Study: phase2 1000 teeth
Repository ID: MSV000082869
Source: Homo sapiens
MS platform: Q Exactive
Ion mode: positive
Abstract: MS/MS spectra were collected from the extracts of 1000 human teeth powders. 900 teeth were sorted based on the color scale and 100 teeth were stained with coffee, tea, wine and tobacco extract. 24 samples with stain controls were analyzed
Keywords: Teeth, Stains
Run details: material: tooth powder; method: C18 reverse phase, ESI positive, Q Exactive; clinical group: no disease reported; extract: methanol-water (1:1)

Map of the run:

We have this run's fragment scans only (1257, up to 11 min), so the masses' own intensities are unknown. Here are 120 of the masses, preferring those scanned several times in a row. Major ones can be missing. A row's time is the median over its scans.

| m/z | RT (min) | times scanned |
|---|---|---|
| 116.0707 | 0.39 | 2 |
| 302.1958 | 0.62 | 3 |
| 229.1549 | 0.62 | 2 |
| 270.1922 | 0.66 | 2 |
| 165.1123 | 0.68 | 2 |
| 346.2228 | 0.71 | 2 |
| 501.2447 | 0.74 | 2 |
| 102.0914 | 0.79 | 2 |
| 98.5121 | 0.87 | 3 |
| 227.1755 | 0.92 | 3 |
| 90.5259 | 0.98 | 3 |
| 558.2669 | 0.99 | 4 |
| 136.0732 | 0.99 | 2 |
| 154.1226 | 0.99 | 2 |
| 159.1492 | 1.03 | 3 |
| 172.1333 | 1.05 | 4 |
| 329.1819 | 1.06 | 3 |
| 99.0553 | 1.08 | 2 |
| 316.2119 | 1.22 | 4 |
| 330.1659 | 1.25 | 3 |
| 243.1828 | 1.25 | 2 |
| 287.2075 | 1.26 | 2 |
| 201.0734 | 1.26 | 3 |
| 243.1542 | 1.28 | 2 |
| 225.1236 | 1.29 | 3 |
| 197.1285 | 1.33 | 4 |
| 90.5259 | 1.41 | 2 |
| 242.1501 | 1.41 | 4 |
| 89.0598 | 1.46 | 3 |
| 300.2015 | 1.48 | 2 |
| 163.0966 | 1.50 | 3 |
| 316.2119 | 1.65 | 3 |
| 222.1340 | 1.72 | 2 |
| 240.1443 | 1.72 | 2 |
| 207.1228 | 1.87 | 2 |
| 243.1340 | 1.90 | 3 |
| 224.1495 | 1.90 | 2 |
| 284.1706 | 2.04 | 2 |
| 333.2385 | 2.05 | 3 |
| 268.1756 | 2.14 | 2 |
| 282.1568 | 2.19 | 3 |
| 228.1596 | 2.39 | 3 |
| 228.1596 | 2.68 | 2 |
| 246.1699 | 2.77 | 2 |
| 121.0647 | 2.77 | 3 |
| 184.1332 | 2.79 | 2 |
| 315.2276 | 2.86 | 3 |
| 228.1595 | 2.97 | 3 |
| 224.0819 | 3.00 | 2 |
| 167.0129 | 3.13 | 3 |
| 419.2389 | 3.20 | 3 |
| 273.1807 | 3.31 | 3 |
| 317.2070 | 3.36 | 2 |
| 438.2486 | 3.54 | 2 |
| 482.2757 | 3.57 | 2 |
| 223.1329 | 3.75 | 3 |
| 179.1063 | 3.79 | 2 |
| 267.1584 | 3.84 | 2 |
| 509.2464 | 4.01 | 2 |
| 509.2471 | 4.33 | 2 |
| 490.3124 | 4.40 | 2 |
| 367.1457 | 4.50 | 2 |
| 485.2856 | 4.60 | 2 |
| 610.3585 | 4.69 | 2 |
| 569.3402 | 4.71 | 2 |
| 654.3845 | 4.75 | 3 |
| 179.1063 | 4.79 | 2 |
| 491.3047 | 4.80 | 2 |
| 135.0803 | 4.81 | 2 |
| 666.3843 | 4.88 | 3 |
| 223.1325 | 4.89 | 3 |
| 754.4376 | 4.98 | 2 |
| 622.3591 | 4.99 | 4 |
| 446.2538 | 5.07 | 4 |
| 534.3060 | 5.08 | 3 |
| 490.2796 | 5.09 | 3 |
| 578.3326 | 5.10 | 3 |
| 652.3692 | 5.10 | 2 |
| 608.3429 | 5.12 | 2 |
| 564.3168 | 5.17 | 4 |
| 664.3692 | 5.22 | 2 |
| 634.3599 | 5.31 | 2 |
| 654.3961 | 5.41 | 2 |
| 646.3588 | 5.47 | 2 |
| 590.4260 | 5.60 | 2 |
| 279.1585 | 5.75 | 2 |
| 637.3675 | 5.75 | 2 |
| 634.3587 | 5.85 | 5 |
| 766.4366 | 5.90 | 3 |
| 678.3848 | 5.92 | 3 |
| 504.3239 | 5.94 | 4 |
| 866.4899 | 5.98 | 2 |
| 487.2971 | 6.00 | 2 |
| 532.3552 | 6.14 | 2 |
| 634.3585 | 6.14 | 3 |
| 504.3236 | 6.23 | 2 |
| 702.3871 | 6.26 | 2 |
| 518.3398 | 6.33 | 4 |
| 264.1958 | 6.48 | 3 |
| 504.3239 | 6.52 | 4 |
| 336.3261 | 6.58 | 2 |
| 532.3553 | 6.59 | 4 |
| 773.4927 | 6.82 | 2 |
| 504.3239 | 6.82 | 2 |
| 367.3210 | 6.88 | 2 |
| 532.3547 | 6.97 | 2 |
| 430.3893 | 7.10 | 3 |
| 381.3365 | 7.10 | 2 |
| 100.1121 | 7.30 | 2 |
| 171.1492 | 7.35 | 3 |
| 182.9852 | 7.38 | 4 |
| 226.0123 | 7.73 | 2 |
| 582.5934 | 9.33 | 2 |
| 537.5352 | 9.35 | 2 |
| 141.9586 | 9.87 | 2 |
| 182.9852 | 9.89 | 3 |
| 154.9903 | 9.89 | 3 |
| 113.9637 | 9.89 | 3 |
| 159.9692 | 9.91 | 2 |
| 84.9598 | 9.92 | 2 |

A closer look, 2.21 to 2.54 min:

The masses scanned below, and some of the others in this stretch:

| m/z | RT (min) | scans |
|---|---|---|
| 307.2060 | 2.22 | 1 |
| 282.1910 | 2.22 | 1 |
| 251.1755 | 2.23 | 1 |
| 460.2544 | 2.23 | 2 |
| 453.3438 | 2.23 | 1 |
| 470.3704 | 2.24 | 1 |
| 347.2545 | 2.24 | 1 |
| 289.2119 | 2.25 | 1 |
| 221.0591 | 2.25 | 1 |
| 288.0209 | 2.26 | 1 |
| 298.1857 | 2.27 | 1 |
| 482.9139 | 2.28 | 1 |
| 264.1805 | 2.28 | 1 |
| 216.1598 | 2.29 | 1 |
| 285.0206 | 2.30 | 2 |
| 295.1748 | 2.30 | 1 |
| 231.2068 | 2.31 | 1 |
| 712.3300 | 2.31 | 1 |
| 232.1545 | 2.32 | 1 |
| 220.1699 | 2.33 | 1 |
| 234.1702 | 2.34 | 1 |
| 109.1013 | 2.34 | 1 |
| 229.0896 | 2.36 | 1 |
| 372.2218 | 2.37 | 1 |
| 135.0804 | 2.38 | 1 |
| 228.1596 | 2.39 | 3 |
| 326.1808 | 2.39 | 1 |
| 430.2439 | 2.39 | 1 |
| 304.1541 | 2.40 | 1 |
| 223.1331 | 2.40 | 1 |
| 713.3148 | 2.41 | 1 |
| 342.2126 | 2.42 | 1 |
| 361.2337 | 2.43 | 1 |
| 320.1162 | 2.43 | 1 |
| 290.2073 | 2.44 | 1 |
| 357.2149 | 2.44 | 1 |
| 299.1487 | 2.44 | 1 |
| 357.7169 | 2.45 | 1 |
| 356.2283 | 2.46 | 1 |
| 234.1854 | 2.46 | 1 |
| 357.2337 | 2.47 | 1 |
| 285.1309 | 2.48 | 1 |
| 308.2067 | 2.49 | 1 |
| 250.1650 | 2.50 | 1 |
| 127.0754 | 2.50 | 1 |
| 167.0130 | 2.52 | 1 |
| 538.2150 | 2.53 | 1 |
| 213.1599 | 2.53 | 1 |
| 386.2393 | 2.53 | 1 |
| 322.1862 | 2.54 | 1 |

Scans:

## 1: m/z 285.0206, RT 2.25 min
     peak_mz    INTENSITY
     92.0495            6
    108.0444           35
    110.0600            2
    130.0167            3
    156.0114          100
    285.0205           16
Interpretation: [M+H]+ of Sulfachloropyridazine (C10H9ClN4O2S); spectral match. Nc1ccc(S(=O)(=O)Nc2ccc(Cl)nn2)cc1. Class: Benzene and substituted derivatives.
Peaks:
285.0205 C10H10ClN4O2S+ precursor
156.0114 C6H6NO2S+ (*S(=O)(=O)c1ccc(N)cc1)
130.0167 C4H5ClN3+ (*Nc1ccc(Cl)nn1)
110.0600 C6H8NO+
108.0444 C6H6NO+
92.0495 C6H6N+ (*c1ccc(N)cc1)

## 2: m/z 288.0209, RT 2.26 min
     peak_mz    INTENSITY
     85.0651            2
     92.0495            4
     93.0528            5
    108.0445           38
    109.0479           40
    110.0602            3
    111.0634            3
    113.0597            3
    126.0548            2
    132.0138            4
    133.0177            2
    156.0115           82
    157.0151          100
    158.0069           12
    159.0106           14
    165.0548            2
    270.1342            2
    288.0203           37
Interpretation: Likely Cc1onc(NS(=O)(=O)c2ccc(N)cc2)c1Cl (C10H10ClN3O3S, [M+H]+).
Chance of each structure for C10H10ClN3O3S [M+H]+:
Cc1onc(NS(=O)(=O)c2ccc(N)cc2)c1Cl: 73%
other: 27%
Peaks:
288.0203 C10H11ClN3O3S+ precursor
159.0106 C6H7O3S+
156.0115 C6H6NO2S+ (*S(=O)(=O)c1ccc(N)cc1)
108.0445 C6H6NO+
92.0495 C6H6N+ (*c1ccc(N)cc1)

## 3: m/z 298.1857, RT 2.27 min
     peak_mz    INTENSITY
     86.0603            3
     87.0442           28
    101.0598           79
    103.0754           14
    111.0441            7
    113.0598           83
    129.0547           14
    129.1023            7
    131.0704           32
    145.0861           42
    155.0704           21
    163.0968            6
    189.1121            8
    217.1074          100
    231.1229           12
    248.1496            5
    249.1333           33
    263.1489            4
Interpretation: Tentative composition C12H28NO7+.
Peaks:
249.1333 C11H21O6+
248.1496 C11H22NO5+
231.1229 C11H19O5+
217.1074 C10H17O5+
189.1121 C9H17O4+
163.0968 C7H15O4+
155.0704 C8H11O3+
145.0861 C7H13O3+
131.0704 C6H11O3+
129.0547 C6H9O3+
113.0598 C6H9O2+
111.0441 C6H7O2+
103.0754 C5H11O2+
101.0598 C5H9O2+
87.0442 C4H7O2+

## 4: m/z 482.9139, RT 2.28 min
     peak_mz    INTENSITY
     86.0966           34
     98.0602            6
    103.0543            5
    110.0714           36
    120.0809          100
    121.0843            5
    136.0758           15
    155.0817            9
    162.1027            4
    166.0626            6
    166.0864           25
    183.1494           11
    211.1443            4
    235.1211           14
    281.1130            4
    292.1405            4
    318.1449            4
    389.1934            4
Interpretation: Small ions: 155.0817 C7H11N2O2+, 136.0758 C8H10NO+, 120.0809 C8H10N+, 110.0714 C5H8N3+, 98.0602 C5H8NO+, 86.0966 C5H12N+. Often a marker: 136.0758 (tyrosine immonium), 120.0809 (phenylalanine immonium), 110.0714 (histidine immonium); isomers are possible.

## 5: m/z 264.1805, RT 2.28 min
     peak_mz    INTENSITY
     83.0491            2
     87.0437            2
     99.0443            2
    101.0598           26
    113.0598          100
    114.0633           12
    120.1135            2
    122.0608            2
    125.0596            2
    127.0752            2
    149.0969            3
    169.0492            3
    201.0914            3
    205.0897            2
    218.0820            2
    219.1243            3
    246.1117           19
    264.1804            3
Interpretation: Likely formula C12H22O5 ([M+NH4]+, ion C12H26NO5+).
Peaks:
264.1804 C12H26NO5+ precursor
113.0598 C6H9O2+
101.0598 C5H9O2+

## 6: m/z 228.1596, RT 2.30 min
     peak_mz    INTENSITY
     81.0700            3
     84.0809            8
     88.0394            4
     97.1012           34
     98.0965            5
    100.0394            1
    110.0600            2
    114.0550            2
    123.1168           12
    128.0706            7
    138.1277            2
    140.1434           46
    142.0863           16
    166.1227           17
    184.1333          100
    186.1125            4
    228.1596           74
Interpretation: Composition C12H22NO3+; not identified further.
Peaks:
228.1596 C12H22NO3+ precursor
184.1333 C10H18NO2+ (C2H4O lost)
166.1227 C10H16NO+ (C2H6O2 lost)
142.0863 C7H12NO2+ (C5H10O lost)
140.1434 C9H18N+ (C3H4O3 lost)
128.0706 C6H10NO2+
123.1168 C9H15+
98.0965 C6H12N+
97.1012 C7H13+
84.0809 C5H10N+

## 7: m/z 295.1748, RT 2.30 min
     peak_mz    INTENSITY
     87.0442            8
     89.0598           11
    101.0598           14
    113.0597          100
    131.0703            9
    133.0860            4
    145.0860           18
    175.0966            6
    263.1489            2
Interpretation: Likely formula C13H26O7 ([M+H]+, ion C13H27O7+).
Chance of each structure for C13H26O7 [M+H]+:
COC(=O)CCCOCCOCCOCCOCCO: 28%
methyl 2,4,5,6,7-pentamethoxyheptanoate, COCC(OC)C(OC)C(CC(OC)C(=O)OC)OC: 8%
other: 64%
Peaks:
175.0966 C8H15O4+
145.0860 C7H13O3+
133.0860 C6H13O3+
131.0703 C6H11O3+
113.0597 C6H9O2+
101.0598 C5H9O2+
89.0598 C4H9O2+
87.0442 C4H7O2+

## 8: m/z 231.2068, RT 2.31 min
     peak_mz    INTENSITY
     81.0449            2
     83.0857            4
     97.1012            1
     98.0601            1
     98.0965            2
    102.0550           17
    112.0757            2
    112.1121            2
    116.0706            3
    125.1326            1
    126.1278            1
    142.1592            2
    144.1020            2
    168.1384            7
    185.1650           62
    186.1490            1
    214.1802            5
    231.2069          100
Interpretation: Composition C12H27N2O2+; not identified further.
Peaks:
231.2069 C12H27N2O2+ precursor
214.1802 C12H24NO2+ (NH3 lost)
185.1650 C10H21N2O+ (C2H6O lost)
168.1384 C10H18NO+
116.0706 C5H10NO2+
102.0550 C4H8NO2+
83.0857 C6H11+

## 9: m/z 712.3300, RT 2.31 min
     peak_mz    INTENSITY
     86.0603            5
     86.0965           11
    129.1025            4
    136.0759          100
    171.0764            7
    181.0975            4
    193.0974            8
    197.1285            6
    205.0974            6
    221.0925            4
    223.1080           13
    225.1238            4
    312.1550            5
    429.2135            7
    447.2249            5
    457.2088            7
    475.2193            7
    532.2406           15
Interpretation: Likely formula C34H45N7O10 ([M+H]+, ion C34H46N7O10+).
Chance of each structure for C34H45N7O10 [M+H]+:
CC(C)CC(NC(=O)C1CCC(=O)N1)C(=O)NC(CO)C(=O)NC(Cc1ccc(O)cc1)C(=O)NCC(=O)NC(Cc1ccc(O)cc1)C(N)=O (in silico): 11%
CCC(C)C(NC(=O)C1CCC(=O)N1)C(=O)NC(CO)C(=O)NC(Cc1ccc(O)cc1)C(=O)NCC(=O)NC(Cc1ccc(O)cc1)C(N)=O (in silico): 3%
other: 86%
Peaks:
532.2406 C25H34N5O8+
475.2193 C23H31N4O7+
312.1550 C14H22N3O5+
223.1080 C11H15N2O3+
205.0974 C11H13N2O2+
197.1285 C10H17N2O2+
193.0974 C10H13N2O2+
181.0975 C9H13N2O2+
171.0764 C7H11N2O3+
136.0759 C8H10NO+
129.1025 C6H13N2O+
86.0965 C5H12N+
86.0603 C4H8NO+

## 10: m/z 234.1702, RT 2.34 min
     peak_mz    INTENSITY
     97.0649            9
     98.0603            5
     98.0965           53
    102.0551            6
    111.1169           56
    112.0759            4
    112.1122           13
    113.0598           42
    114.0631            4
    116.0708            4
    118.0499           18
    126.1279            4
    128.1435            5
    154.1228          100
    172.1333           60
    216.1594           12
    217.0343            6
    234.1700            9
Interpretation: Composition C11H24NO4+; not identified further. Likely class: Carboxylic acids and derivatives.
Peaks:
234.1700 C11H24NO4+ precursor
216.1594 C11H22NO3+ (H2O lost)
172.1333 C9H18NO2+ (C2H6O2 lost)
154.1228 C9H16NO+
128.1435 C8H18N+
126.1279 C8H16N+
118.0499 C4H8NO3+
116.0708 C5H10NO2+
113.0598 C6H9O2+
112.1122 C7H14N+
112.0759 C6H10NO+
111.1169 C8H15+
102.0551 C4H8NO2+
98.0965 C6H12N+
98.0603 C5H8NO+
97.0649 C6H9O+

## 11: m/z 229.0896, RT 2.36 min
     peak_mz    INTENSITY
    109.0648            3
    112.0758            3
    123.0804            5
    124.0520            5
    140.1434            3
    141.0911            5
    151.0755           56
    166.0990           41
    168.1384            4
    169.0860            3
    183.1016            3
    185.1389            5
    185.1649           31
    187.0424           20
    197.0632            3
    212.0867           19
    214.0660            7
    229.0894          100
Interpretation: Likely formula C11H16O3S ([M+H]+, ion C11H17O3S+). A better scan would help confirm this.
Peaks:
229.0894 C11H17O3S+ precursor
214.0660 C10H14O3S+•
212.0867 C11H16O2S+•
197.0632 C10H13O2S+ (CH4O lost)
187.0424 C8H11O3S+ (C3H6 lost)
183.1016 C10H15O3+ (CH2S lost)
169.0860 C9H13O3+ (C2H4S lost)
166.0990 C10H14O2+•
151.0755 C9H11O2+ (C2H6OS lost)
141.0911 C8H13O2+ (C3H4OS lost)
123.0804 C8H11O+
109.0648 C7H9O+

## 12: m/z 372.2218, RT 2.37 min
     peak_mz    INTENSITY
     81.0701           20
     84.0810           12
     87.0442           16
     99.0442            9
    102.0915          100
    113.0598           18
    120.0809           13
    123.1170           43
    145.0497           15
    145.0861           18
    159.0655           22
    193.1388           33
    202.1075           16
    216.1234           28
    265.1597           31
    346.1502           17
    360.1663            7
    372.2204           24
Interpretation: Small ions: 145.0861 C7H13O3+, 123.1170 C9H15+, 120.0809 C8H10N+, 113.0598 C6H9O2+, 102.0915 C5H12NO+, 99.0442 C5H7O2+, 87.0442 C4H7O2+, 84.0810 C5H10N+, 81.0701 C6H9+.

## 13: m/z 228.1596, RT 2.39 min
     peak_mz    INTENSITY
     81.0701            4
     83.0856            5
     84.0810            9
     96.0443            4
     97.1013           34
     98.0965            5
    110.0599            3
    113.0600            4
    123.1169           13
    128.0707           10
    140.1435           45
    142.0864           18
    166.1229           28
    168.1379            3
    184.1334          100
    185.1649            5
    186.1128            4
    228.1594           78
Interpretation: Composition C12H22NO3+; not identified further.
Peaks:
228.1594 C12H22NO3+ precursor
186.1128 C9H16NO3+ (C3H6 lost)
184.1334 C10H18NO2+ (C2H4O lost)
166.1229 C10H16NO+ (C2H6O2 lost)
142.0864 C7H12NO2+ (C5H10O lost)
140.1435 C9H18N+ (C3H4O3 lost)
128.0707 C6H10NO2+
123.1169 C9H15+
113.0600 C6H9O2+
98.0965 C6H12N+
97.1013 C7H13+
84.0810 C5H10N+
83.0856 C6H11+
81.0701 C6H9+

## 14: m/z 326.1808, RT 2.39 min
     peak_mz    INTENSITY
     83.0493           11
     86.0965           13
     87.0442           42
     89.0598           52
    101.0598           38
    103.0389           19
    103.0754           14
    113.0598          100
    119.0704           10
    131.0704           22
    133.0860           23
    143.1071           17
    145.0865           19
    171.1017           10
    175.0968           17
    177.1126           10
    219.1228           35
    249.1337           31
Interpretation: Tentative composition C13H28NO8+. This ion alone may not settle the call.
Peaks:
249.1337 C11H21O6+ (C2H7NO2 lost)
219.1228 C10H19O5+
177.1126 C8H17O4+
175.0968 C8H15O4+
171.1017 C9H15O3+
145.0865 C7H13O3+
143.1071 C8H15O2+
133.0860 C6H13O3+
131.0704 C6H11O3+
119.0704 C5H11O3+
113.0598 C6H9O2+
103.0754 C5H11O2+
103.0389 C4H7O3+
101.0598 C5H9O2+
89.0598 C4H9O2+
87.0442 C4H7O2+
86.0965 C5H12N+
83.0493 C5H7O+

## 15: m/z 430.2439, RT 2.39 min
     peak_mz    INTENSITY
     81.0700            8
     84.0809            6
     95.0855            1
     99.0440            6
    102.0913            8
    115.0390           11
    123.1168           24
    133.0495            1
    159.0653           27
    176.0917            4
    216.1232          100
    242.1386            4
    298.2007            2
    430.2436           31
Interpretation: Likely COC(=O)CCC(=O)OCCN1C(C)(C)CC(OC(=O)CCC(=O)OC)CC1(C)C (C21H35NO8, [M+H]+). Likely class: Carboxylic acids and derivatives.
Chance of each structure for C21H35NO8 [M+H]+:
COC(=O)CCC(=O)OCCN1C(C)(C)CC(OC(=O)CCC(=O)OC)CC1(C)C: 78%
other: 22%
Peaks:
430.2436 C21H36NO8+ precursor
242.1386 C12H20NO4+
216.1232 C10H18NO4+
176.0917 C7H14NO4+
159.0653 C7H11O4+ (*CCOC(=O)CCC(=O)OC)
123.1168 C9H15+
115.0390 C5H7O3+ (*C(=O)CCC(=O)OC)
102.0913 C5H12NO+
99.0440 C5H7O2+
84.0809 C5H10N+ tetrahydropyridinium (piperidine type)
81.0700 C6H9+

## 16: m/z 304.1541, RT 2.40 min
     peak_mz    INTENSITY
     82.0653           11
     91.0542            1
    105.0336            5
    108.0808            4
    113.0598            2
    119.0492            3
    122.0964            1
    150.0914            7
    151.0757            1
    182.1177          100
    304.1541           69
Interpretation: [M+H]+ of Cocaine (C17H21NO4); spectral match. COC(=O)C1C(OC(=O)c2ccccc2)CC2CCC1N2C. Class: Benzenoids / Benzene and substituted derivatives.
Peaks:
304.1541 C17H22NO4+ precursor
182.1177 C10H16NO2+ (*C1CC2CCC(C1C(=O)OC)N2C)
150.0914 C9H12NO+
122.0964 C8H12N+
119.0492 C8H7O+
108.0808 C7H10N+
105.0336 C7H5O+ benzoyl
91.0542 C7H7+
82.0653 C5H8N+

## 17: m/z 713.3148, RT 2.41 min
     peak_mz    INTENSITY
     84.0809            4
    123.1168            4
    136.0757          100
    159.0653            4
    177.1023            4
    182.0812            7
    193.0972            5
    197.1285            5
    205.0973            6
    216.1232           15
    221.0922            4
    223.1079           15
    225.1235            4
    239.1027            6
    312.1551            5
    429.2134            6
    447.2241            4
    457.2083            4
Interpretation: Likely formula C34H44N6O11 ([M+H]+, ion C34H45N6O11+).
Chance of each structure for C34H44N6O11 [M+H]+:
CC(C)CC(NC(=O)C1CCC(=O)N1)C(=O)NC(CO)C(=O)NC(Cc1ccc(O)cc1)C(=O)NCC(=O)NC(Cc1ccc(O)cc1)C(=O)O (in silico): 14%
CCC(C)C(NC(=O)C1CCC(=O)N1)C(=O)NC(CO)C(=O)NC(Cc1ccc(O)cc1)C(=O)NCC(=O)NC(Cc1ccc(O)cc1)C(=O)O (in silico): 4%
other: 82%
Peaks:
312.1551 C14H22N3O5+
239.1027 C11H15N2O4+
225.1235 C11H17N2O3+
223.1079 C11H15N2O3+
221.0922 C11H13N2O3+
216.1232 C10H18NO4+
205.0973 C11H13N2O2+
197.1285 C10H17N2O2+
193.0972 C10H13N2O2+
182.0812 C9H12NO3+
177.1023 C10H13N2O+
159.0653 C7H11O4+
136.0757 C8H10NO+
84.0809 C5H10N+

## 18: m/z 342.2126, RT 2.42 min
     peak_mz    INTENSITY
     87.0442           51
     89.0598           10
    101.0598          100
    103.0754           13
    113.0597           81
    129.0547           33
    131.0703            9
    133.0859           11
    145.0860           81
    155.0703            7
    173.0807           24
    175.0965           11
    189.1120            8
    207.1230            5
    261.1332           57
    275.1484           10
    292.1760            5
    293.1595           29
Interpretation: Tentative composition C14H32NO8+.
Peaks:
293.1595 C13H25O7+
292.1760 C13H26NO6+
275.1484 C13H23O6+
261.1332 C12H21O6+
207.1230 C9H19O5+
175.0965 C8H15O4+
173.0807 C8H13O4+
155.0703 C8H11O3+
145.0860 C7H13O3+
133.0859 C6H13O3+
131.0703 C6H11O3+
129.0547 C6H9O3+
113.0597 C6H9O2+
103.0754 C5H11O2+
101.0598 C5H9O2+
89.0598 C4H9O2+
87.0442 C4H7O2+

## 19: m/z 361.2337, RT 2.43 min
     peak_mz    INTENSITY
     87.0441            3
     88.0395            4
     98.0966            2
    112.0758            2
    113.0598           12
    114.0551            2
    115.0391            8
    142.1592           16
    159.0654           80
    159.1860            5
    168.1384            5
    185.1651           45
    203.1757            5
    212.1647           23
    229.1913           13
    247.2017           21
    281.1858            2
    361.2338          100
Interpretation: Tentative formulas, best first: C17H33N2O6+ 0.61. If right, neutral C17H32N2O6, [M+H]+. Under C17H33N2O6+: fragments: 247.2017 C12H27N2O3+, 229.1913 C12H25N2O2+, 212.1647 C12H22NO2+, 203.1757 C10H23N2O2+, 185.1651 C10H21N2O+, 168.1384 C10H18NO+, 159.1860 C9H23N2+, 159.0654 C7H11O4+, 142.1592 C9H20N+, 115.0391 C5H7O3+, 113.0598 C6H9O2+, 88.0395 C3H6NO2+, 87.0441 C4H7O2+. Losses from the precursor: C5H8O4 to 229.1913.

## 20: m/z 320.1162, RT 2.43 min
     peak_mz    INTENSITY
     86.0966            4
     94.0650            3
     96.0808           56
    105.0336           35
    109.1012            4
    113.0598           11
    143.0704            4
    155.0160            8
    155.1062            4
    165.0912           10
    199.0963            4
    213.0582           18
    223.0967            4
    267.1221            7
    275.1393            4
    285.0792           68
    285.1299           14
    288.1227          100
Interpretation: Losses from the precursor: H2O + NH3 to 285.0792. Small ions: 113.0598 C6H9O2+, 96.0808 C6H10N+.

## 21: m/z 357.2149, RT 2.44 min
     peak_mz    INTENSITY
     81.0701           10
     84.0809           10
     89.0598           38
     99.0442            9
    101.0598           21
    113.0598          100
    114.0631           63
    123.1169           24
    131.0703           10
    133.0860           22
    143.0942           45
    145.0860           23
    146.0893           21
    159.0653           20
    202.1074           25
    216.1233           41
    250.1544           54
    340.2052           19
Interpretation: Small ions: 145.0860 C7H13O3+, 133.0860 C6H13O3+, 131.0703 C6H11O3+, 123.1169 C9H15+, 113.0598 C6H9O2+, 101.0598 C5H9O2+, 99.0442 C5H7O2+, 89.0598 C4H9O2+, 84.0809 C5H10N+, 81.0701 C6H9+. Often a marker: 133.0860 (polyethylene glycol unit), 89.0598 (polyethylene glycol unit); isomers are possible.

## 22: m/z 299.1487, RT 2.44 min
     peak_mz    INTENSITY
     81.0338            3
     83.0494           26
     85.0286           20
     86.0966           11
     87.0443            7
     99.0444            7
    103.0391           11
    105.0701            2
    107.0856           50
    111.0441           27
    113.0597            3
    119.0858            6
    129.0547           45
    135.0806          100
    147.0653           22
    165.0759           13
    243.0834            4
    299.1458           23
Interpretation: Small ions: 135.0806 C9H11O+, 129.0547 C6H9O3+, 119.0858 C9H11+, 111.0441 C6H7O2+, 107.0856 C8H11+, 103.0391 C4H7O3+, 99.0444 C5H7O2+, 87.0443 C4H7O2+, 86.0966 C5H12N+, 85.0286 C4H5O2+, 83.0494 C5H7O+.

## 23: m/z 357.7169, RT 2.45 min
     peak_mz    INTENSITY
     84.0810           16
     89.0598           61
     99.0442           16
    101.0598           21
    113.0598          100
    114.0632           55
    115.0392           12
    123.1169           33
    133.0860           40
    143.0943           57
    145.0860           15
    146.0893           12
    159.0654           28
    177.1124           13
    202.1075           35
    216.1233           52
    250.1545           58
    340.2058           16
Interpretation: Small ions: 145.0860 C7H13O3+, 133.0860 C6H13O3+, 123.1169 C9H15+, 115.0392 C5H7O3+, 113.0598 C6H9O2+, 101.0598 C5H9O2+, 99.0442 C5H7O2+, 89.0598 C4H9O2+, 84.0810 C5H10N+. Often a marker: 133.0860 (polyethylene glycol unit), 89.0598 (polyethylene glycol unit), 84.0810 (lysine or pipecolate immonium); isomers are possible.

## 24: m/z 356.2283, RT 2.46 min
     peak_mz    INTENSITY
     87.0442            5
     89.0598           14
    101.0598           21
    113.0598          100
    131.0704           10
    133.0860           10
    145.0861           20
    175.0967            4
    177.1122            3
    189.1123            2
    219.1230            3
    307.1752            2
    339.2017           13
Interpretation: Likely formula C15H30O8 ([M+NH4]+, ion C15H34NO8+).
Peaks:
339.2017 C15H31O8+ (NH3 lost)
145.0861 C7H13O3+
133.0860 C6H13O3+
131.0704 C6H11O3+
113.0598 C6H9O2+
101.0598 C5H9O2+
89.0598 C4H9O2+
87.0442 C4H7O2+

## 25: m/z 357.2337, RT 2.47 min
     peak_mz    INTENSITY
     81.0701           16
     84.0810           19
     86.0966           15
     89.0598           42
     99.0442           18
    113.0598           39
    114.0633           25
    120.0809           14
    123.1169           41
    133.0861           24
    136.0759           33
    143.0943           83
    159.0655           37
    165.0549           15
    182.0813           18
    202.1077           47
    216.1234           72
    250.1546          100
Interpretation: Small ions: 136.0759 C8H10NO+, 133.0861 C6H13O3+, 123.1169 C9H15+, 120.0809 C8H10N+, 113.0598 C6H9O2+, 99.0442 C5H7O2+, 89.0598 C4H9O2+, 86.0966 C5H12N+, 84.0810 C5H10N+, 81.0701 C6H9+. Often a marker: 136.0759 (tyrosine immonium), 133.0861 (polyethylene glycol unit), 89.0598 (polyethylene glycol unit); isomers are possible.

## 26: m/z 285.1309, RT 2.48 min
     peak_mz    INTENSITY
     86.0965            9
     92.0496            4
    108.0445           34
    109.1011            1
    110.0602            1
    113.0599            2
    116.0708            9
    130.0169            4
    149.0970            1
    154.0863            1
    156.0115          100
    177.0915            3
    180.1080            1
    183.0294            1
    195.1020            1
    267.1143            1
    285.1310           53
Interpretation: Tentative composition C12H22NaO6+. This ion alone may not settle the call. Some main peaks are unassigned, so the spectrum may be mixed.

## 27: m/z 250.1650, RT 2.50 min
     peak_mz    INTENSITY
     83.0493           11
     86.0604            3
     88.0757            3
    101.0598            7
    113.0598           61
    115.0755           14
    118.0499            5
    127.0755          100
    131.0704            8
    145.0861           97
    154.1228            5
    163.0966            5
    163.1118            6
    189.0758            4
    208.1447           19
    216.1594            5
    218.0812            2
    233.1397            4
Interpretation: Likely formula C11H20O5 ([M+NH4]+, ion C11H24NO5+).
Peaks:
163.0966 C7H15O4+ (C4H9NO lost)
154.1228 C9H16NO+
145.0861 C7H13O3+
131.0704 C6H11O3+
127.0755 C7H11O2+
115.0755 C6H11O2+
113.0598 C6H9O2+
101.0598 C5H9O2+
83.0493 C5H7O+

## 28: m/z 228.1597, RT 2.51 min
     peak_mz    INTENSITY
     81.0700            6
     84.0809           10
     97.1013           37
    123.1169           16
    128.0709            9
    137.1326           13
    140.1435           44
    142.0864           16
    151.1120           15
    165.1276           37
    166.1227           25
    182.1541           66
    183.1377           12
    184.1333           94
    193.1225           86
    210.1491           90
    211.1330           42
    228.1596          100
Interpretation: Composition C12H22NO3+; not identified further.
Peaks:
228.1596 C12H22NO3+ precursor
211.1330 C12H19O3+ (NH3 lost)
210.1491 C12H20NO2+ (H2O lost)
193.1225 C12H17O2+ (H2O + NH3 lost)
184.1333 C10H18NO2+ (C2H4O lost)
183.1377 C11H19O2+ (CH3NO lost)
182.1541 C11H20NO+ (CH2O2 lost)
166.1227 C10H16NO+ (C2H6O2 lost)
165.1276 C11H17O+ (CH5NO2 lost)
151.1120 C10H15O+ (C2H7NO2 lost)
142.0864 C7H12NO2+ (C5H10O lost)
140.1435 C9H18N+ (C3H4O3 lost)
137.1326 C10H17+ (C2H5NO3 lost)
128.0709 C6H10NO2+
123.1169 C9H15+
97.1013 C7H13+
84.0809 C5H10N+
81.0700 C6H9+

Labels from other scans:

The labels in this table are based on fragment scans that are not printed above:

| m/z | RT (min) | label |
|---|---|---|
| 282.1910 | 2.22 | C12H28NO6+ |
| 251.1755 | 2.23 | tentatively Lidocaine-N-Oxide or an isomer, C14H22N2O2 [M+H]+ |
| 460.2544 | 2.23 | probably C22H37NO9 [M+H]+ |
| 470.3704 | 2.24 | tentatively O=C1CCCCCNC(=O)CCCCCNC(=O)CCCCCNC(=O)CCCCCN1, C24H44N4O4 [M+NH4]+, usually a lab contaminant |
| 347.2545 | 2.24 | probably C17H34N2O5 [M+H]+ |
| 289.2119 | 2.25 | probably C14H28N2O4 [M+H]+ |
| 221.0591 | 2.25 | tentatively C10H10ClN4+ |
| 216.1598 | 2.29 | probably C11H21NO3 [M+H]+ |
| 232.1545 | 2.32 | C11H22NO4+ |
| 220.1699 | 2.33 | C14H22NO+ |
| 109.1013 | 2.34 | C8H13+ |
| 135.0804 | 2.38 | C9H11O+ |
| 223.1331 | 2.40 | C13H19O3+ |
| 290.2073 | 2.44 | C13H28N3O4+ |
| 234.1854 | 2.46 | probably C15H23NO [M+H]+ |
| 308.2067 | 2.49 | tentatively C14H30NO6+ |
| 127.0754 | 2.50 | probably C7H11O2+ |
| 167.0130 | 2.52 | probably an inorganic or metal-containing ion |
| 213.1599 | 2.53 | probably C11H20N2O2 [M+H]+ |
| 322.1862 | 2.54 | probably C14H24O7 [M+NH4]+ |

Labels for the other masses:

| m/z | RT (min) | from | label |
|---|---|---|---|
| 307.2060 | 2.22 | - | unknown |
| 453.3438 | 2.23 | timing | probably [M+H]+ of the molecule that gives 470.3704 (tentatively O=C1CCCCCNC(=O)CCCCCNC(=O)CCCCCNC(=O)CCCCCN1), usually a lab contaminant |
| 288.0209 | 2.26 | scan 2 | likely Cc1onc(NS(=O)(=O)c2ccc(N)cc2)c1Cl, C10H10ClN3O3S [M+H]+, often an added standard |
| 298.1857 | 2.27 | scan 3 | tentatively C12H28NO7+ |
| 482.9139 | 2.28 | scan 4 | unknown |
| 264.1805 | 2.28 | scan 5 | probably C12H22O5 [M+NH4]+ |
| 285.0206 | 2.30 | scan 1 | putatively Sulfachloropyridazine, C10H9ClN4O2S [M+H]+, often an added standard |
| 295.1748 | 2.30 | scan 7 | probably C13H26O7 [M+H]+ |
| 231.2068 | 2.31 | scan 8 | C12H27N2O2+ |
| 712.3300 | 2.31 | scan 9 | probably C34H45N7O10 [M+H]+ |
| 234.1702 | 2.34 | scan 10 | C11H24NO4+ |
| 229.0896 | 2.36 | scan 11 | probably C11H16O3S [M+H]+ |
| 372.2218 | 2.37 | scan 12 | unknown |
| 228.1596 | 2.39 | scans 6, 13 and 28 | C12H22NO3+ |
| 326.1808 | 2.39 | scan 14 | tentatively C13H28NO8+ |
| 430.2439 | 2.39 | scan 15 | likely COC(=O)CCC(=O)OCCN1C(C)(C)CC(OC(=O)CCC(=O)OC)CC1(C)C, C21H35NO8 [M+H]+, usually a lab contaminant |
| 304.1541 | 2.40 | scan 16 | putatively Cocaine, C17H21NO4 [M+H]+ |
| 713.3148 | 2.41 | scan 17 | probably C34H44N6O11 [M+H]+ |
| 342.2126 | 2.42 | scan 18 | tentatively C14H32NO8+ |
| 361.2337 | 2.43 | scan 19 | unknown |
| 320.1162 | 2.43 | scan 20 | unknown |
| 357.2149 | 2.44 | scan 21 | unknown |
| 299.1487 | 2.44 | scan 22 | unknown |
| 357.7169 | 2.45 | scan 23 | unknown |
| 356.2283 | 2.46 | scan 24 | probably C15H30O8 [M+NH4]+ |
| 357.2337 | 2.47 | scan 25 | unknown |
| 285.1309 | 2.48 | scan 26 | tentatively C12H22NaO6+ (the spectrum may be mixed) |
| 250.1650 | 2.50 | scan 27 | probably C11H20O5 [M+NH4]+ |
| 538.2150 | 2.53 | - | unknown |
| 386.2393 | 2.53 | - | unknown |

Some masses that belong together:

- At 2.24 min, 2 masses probably come from one molecule, tentatively O=C1CCCCCNC(=O)CCCCCNC(=O)CCCCCNC(=O)CCCCCN1 (C24H44N4O4), usually a lab contaminant: 470.3704 [M+NH4]+ and 453.3438 [M+H]+.